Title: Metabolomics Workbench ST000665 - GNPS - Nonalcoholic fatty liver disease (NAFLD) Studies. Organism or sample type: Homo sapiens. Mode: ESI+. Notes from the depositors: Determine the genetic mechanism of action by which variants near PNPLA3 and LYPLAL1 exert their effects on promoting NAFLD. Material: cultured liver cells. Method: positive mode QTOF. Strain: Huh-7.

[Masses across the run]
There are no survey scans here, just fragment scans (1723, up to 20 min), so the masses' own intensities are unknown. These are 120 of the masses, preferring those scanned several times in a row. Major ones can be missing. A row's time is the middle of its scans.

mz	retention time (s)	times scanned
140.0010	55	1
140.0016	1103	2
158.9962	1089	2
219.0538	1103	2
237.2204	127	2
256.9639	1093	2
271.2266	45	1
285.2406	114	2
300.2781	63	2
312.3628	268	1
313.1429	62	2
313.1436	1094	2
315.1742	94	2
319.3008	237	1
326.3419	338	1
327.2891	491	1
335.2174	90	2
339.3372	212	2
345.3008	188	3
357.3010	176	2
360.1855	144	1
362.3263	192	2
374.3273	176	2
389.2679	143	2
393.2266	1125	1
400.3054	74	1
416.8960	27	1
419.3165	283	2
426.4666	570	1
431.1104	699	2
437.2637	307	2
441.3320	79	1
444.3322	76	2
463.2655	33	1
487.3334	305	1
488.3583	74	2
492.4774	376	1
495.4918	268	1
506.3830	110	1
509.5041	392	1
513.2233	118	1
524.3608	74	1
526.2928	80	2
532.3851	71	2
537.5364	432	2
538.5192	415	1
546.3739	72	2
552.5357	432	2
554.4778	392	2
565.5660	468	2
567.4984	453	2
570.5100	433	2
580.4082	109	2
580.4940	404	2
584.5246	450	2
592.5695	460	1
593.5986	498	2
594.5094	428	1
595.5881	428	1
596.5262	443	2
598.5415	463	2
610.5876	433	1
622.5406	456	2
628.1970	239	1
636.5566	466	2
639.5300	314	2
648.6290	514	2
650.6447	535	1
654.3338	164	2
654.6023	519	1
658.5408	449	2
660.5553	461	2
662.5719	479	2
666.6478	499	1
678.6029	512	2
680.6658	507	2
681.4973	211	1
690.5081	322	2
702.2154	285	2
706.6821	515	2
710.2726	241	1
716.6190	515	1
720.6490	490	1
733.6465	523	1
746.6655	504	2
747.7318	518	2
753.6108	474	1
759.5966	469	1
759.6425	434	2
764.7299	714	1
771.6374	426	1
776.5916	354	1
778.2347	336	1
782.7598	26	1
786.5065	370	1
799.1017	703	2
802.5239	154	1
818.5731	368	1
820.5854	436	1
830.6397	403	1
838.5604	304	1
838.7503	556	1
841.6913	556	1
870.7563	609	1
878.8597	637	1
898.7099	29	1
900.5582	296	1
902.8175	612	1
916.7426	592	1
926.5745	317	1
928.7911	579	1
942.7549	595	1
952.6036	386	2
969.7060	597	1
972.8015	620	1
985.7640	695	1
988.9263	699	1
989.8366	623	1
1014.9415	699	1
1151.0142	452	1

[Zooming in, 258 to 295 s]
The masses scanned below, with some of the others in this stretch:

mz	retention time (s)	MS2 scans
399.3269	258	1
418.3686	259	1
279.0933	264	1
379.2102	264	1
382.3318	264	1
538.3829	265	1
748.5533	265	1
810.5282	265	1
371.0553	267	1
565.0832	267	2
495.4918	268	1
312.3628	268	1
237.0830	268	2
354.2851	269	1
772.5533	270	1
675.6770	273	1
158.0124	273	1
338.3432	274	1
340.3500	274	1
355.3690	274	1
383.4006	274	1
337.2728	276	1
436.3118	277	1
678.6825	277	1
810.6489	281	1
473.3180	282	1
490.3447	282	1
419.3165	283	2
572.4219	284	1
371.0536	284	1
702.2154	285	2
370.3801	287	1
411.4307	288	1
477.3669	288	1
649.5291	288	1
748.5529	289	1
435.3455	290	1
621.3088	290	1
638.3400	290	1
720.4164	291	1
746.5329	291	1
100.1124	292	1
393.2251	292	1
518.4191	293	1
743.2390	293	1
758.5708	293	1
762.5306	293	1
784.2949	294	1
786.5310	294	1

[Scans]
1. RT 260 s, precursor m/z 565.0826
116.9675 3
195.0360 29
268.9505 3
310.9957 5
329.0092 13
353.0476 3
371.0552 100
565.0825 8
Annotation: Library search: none. Tentative formulas, best first: C27H22N2O8PS+ 0.11.

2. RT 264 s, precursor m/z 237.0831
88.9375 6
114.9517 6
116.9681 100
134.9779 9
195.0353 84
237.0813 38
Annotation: Likely inorganic or metal-containing ion.

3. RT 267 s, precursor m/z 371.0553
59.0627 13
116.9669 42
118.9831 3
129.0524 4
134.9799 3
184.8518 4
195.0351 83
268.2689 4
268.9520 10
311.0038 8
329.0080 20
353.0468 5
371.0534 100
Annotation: Likely metal adduct ion.

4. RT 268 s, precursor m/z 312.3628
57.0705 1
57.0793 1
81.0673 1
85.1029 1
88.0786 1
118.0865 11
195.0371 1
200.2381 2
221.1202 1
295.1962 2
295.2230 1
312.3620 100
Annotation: Tentative composition C21H46N+.

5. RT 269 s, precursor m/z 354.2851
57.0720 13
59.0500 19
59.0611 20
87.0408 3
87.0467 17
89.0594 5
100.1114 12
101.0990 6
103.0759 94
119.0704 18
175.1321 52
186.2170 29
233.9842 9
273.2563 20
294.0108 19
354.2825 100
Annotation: Likely formula C17H36O6 ([M+NH4]+, ion C17H40NO6+).
Chance of each structure for C17H36O6 [M+NH4]+:
35% CCCCOCCOCCOCOCCOCCOCCCC
65% not listed
Annotated peaks:
59.0500: C3H7O+
89.0594: C4H9O2+
103.0759: C5H11O2+
119.0704: C5H11O3+
175.1321: C9H19O3+
354.2825: C17H40NO6+ precursor

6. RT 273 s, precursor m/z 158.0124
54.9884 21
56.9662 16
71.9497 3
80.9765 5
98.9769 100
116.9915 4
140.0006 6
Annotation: Likely inorganic or metal-containing ion.

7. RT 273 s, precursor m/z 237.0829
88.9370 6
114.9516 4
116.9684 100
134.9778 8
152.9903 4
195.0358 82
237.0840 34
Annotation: Likely inorganic or metal-containing ion.

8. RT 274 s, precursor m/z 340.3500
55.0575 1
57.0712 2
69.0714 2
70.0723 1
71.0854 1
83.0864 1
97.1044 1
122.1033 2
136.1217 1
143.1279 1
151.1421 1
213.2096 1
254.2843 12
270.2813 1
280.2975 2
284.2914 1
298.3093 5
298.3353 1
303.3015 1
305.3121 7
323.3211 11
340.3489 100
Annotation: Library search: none. Formula: undetermined. Neutral losses: H2O + NH3 to 305.3121. Fragments with one fitting formula: 83.0864 C6H11+, 71.0854 C5H11+.

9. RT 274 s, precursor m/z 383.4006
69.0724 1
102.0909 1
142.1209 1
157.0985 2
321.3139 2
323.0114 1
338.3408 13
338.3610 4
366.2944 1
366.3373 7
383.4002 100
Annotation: Tentative composition C24H51N2O+.

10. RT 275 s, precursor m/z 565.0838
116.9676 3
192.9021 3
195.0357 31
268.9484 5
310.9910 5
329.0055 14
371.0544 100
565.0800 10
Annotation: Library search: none. Tentative formulas, best first: C27H22N2O8PS+ 0.16.

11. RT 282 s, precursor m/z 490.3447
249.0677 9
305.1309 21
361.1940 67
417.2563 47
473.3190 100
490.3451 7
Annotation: Tentative composition C29H49NO3P+.
Annotated peaks:
249.0677: C13H14O3P+
305.1309: C17H22O3P+
361.1940: C21H30O3P+
417.2563: C25H38O3P+ (loss of C4H11N)
473.3190: C29H46O3P+ (loss of NH3)
490.3451: C29H49NO3P+ precursor

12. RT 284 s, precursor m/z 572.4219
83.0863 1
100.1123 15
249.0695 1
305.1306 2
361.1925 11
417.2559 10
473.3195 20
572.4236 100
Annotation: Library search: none. Tentative formulas, best first: C35H59NO3P+ 0.10. Fragments with one fitting formula: 100.1123 C6H14N+, 83.0863 C6H11+.

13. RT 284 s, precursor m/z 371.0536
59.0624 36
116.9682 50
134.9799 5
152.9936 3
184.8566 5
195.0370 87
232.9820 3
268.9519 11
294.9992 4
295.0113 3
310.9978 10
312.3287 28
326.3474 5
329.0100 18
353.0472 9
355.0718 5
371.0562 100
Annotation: Likely metal adduct ion. A better scan would help confirm this.

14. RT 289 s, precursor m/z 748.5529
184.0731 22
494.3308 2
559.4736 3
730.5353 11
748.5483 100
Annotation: Tentative composition C40H79NO9P+.
Annotated peaks:
184.0731: C5H15NO4P+
730.5353: C40H77NO8P+ (loss of H2O)
748.5483: C40H79NO9P+ precursor

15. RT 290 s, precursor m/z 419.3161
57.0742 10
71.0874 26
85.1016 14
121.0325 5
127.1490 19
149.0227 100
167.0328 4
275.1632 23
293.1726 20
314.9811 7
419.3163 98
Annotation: Likely formula C26H42O4 ([M+H]+, ion C26H43O4+). A better scan would help confirm this.
Annotated peaks:
85.1016: C6H13+
127.1490: C9H19+
149.0227: C8H5O3+
275.1632: C17H23O3+
419.3163: C26H43O4+ precursor

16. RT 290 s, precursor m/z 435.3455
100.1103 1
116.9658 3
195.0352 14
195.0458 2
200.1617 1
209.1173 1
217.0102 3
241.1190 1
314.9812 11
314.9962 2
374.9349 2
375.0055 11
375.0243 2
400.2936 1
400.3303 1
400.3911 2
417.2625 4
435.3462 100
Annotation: Tentative composition C25H48NaO4+. Another ion of the same compound would help confirm this.

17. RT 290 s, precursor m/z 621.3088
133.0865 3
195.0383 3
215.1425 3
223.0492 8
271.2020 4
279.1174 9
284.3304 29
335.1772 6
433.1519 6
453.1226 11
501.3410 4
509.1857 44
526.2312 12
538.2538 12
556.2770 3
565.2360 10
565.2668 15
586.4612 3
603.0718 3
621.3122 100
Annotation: The ion is C33H51O7P2+. A better scan would help confirm this.

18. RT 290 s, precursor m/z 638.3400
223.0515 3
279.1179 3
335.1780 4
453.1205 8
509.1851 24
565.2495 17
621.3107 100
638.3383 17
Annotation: Tentative composition C33H54NO7P2+.
Chance of each structure for C33H50O7P2 [M+NH4]+:
39% CC(C)(C)c1ccc(OP2OCC3(CO2)COP(=O)(Oc2ccc(C(C)(C)C)cc2C(C)(C)C)OC3)c(C(C)(C)C)c1
61% not listed
Annotated peaks:
509.1851: C25H35O7P2+
565.2495: C29H43O7P2+ (loss of C4H11N)
621.3107: C33H51O7P2+ (loss of NH3)
638.3383: C33H54NO7P2+ precursor

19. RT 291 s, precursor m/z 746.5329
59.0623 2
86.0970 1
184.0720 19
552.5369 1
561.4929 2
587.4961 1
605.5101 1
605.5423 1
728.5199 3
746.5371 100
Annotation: Tentative composition C40H77NO9P+.

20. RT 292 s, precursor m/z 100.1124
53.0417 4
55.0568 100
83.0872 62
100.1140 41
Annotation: The ion is C6H14N+.

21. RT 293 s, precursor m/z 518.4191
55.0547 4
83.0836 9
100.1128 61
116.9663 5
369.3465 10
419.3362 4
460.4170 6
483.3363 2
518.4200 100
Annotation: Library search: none. Formula: undetermined. Fragments with one fitting formula: 100.1128 C6H14N+, 55.0547 C4H7+.

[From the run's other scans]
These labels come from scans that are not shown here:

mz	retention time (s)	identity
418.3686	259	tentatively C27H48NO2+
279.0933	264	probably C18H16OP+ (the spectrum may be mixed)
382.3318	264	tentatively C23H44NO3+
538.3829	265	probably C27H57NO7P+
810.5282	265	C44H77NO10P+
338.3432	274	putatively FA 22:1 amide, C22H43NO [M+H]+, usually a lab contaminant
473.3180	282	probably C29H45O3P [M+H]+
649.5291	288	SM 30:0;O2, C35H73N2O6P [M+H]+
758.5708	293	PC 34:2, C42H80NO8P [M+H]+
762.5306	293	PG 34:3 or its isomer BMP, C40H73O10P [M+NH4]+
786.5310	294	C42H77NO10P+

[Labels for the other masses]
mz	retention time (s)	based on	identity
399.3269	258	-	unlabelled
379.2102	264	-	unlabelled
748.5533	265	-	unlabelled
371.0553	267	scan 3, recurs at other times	probably a metal adduct ion (perhaps background, or a peak's tail)
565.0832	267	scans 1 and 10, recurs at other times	unlabelled (perhaps background, or a peak's tail)
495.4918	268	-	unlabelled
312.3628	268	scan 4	tentatively C21H46N+
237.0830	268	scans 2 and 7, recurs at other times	probably an inorganic or metal-containing ion (perhaps background, or a peak's tail)
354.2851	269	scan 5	probably C17H36O6 [M+NH4]+
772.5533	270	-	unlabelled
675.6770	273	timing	probably [2M+H]+ of the molecule that gives 338.3432 (putatively FA 22:1 amide), usually a lab contaminant
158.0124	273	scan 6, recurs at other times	probably an inorganic or metal-containing ion (perhaps background, or a peak's tail)
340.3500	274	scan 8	unlabelled
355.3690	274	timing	probably [M+NH4]+ of the molecule that gives 338.3432 (putatively FA 22:1 amide), usually a lab contaminant
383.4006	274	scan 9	tentatively C24H51N2O+
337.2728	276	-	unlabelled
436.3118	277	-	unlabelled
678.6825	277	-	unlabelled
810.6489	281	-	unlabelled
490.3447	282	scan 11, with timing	probably [M+NH4]+ of the molecule that gives 473.3180 (C29H45O3P)
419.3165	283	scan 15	probably C26H42O4 [M+H]+
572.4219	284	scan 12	unlabelled
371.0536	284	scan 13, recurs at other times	probably a metal adduct ion (perhaps background, or a peak's tail)
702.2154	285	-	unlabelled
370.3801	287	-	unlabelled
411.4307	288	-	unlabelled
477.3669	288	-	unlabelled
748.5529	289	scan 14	tentatively C40H79NO9P+
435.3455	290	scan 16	tentatively C25H48NaO4+
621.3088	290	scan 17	probably C33H51O7P2+
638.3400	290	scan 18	tentatively C33H54NO7P2+
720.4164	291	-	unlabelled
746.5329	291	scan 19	tentatively C40H77NO9P+
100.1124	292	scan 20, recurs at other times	probably C6H14N+ (perhaps background, or a peak's tail)
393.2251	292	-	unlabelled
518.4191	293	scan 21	unlabelled
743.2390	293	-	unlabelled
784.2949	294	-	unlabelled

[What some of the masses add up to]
- At 274 s, 3 masses probably come from one molecule, putatively FA 22:1 amide (C22H43NO), usually a lab contaminant: 338.3432 [M+H]+, 355.3690 [M+NH4]+ and 675.6770 [2M+H]+.
- At 282 s, 2 masses probably come from one molecule, C29H45O3P: 473.3180 [M+H]+ and 490.3447 [M+NH4]+.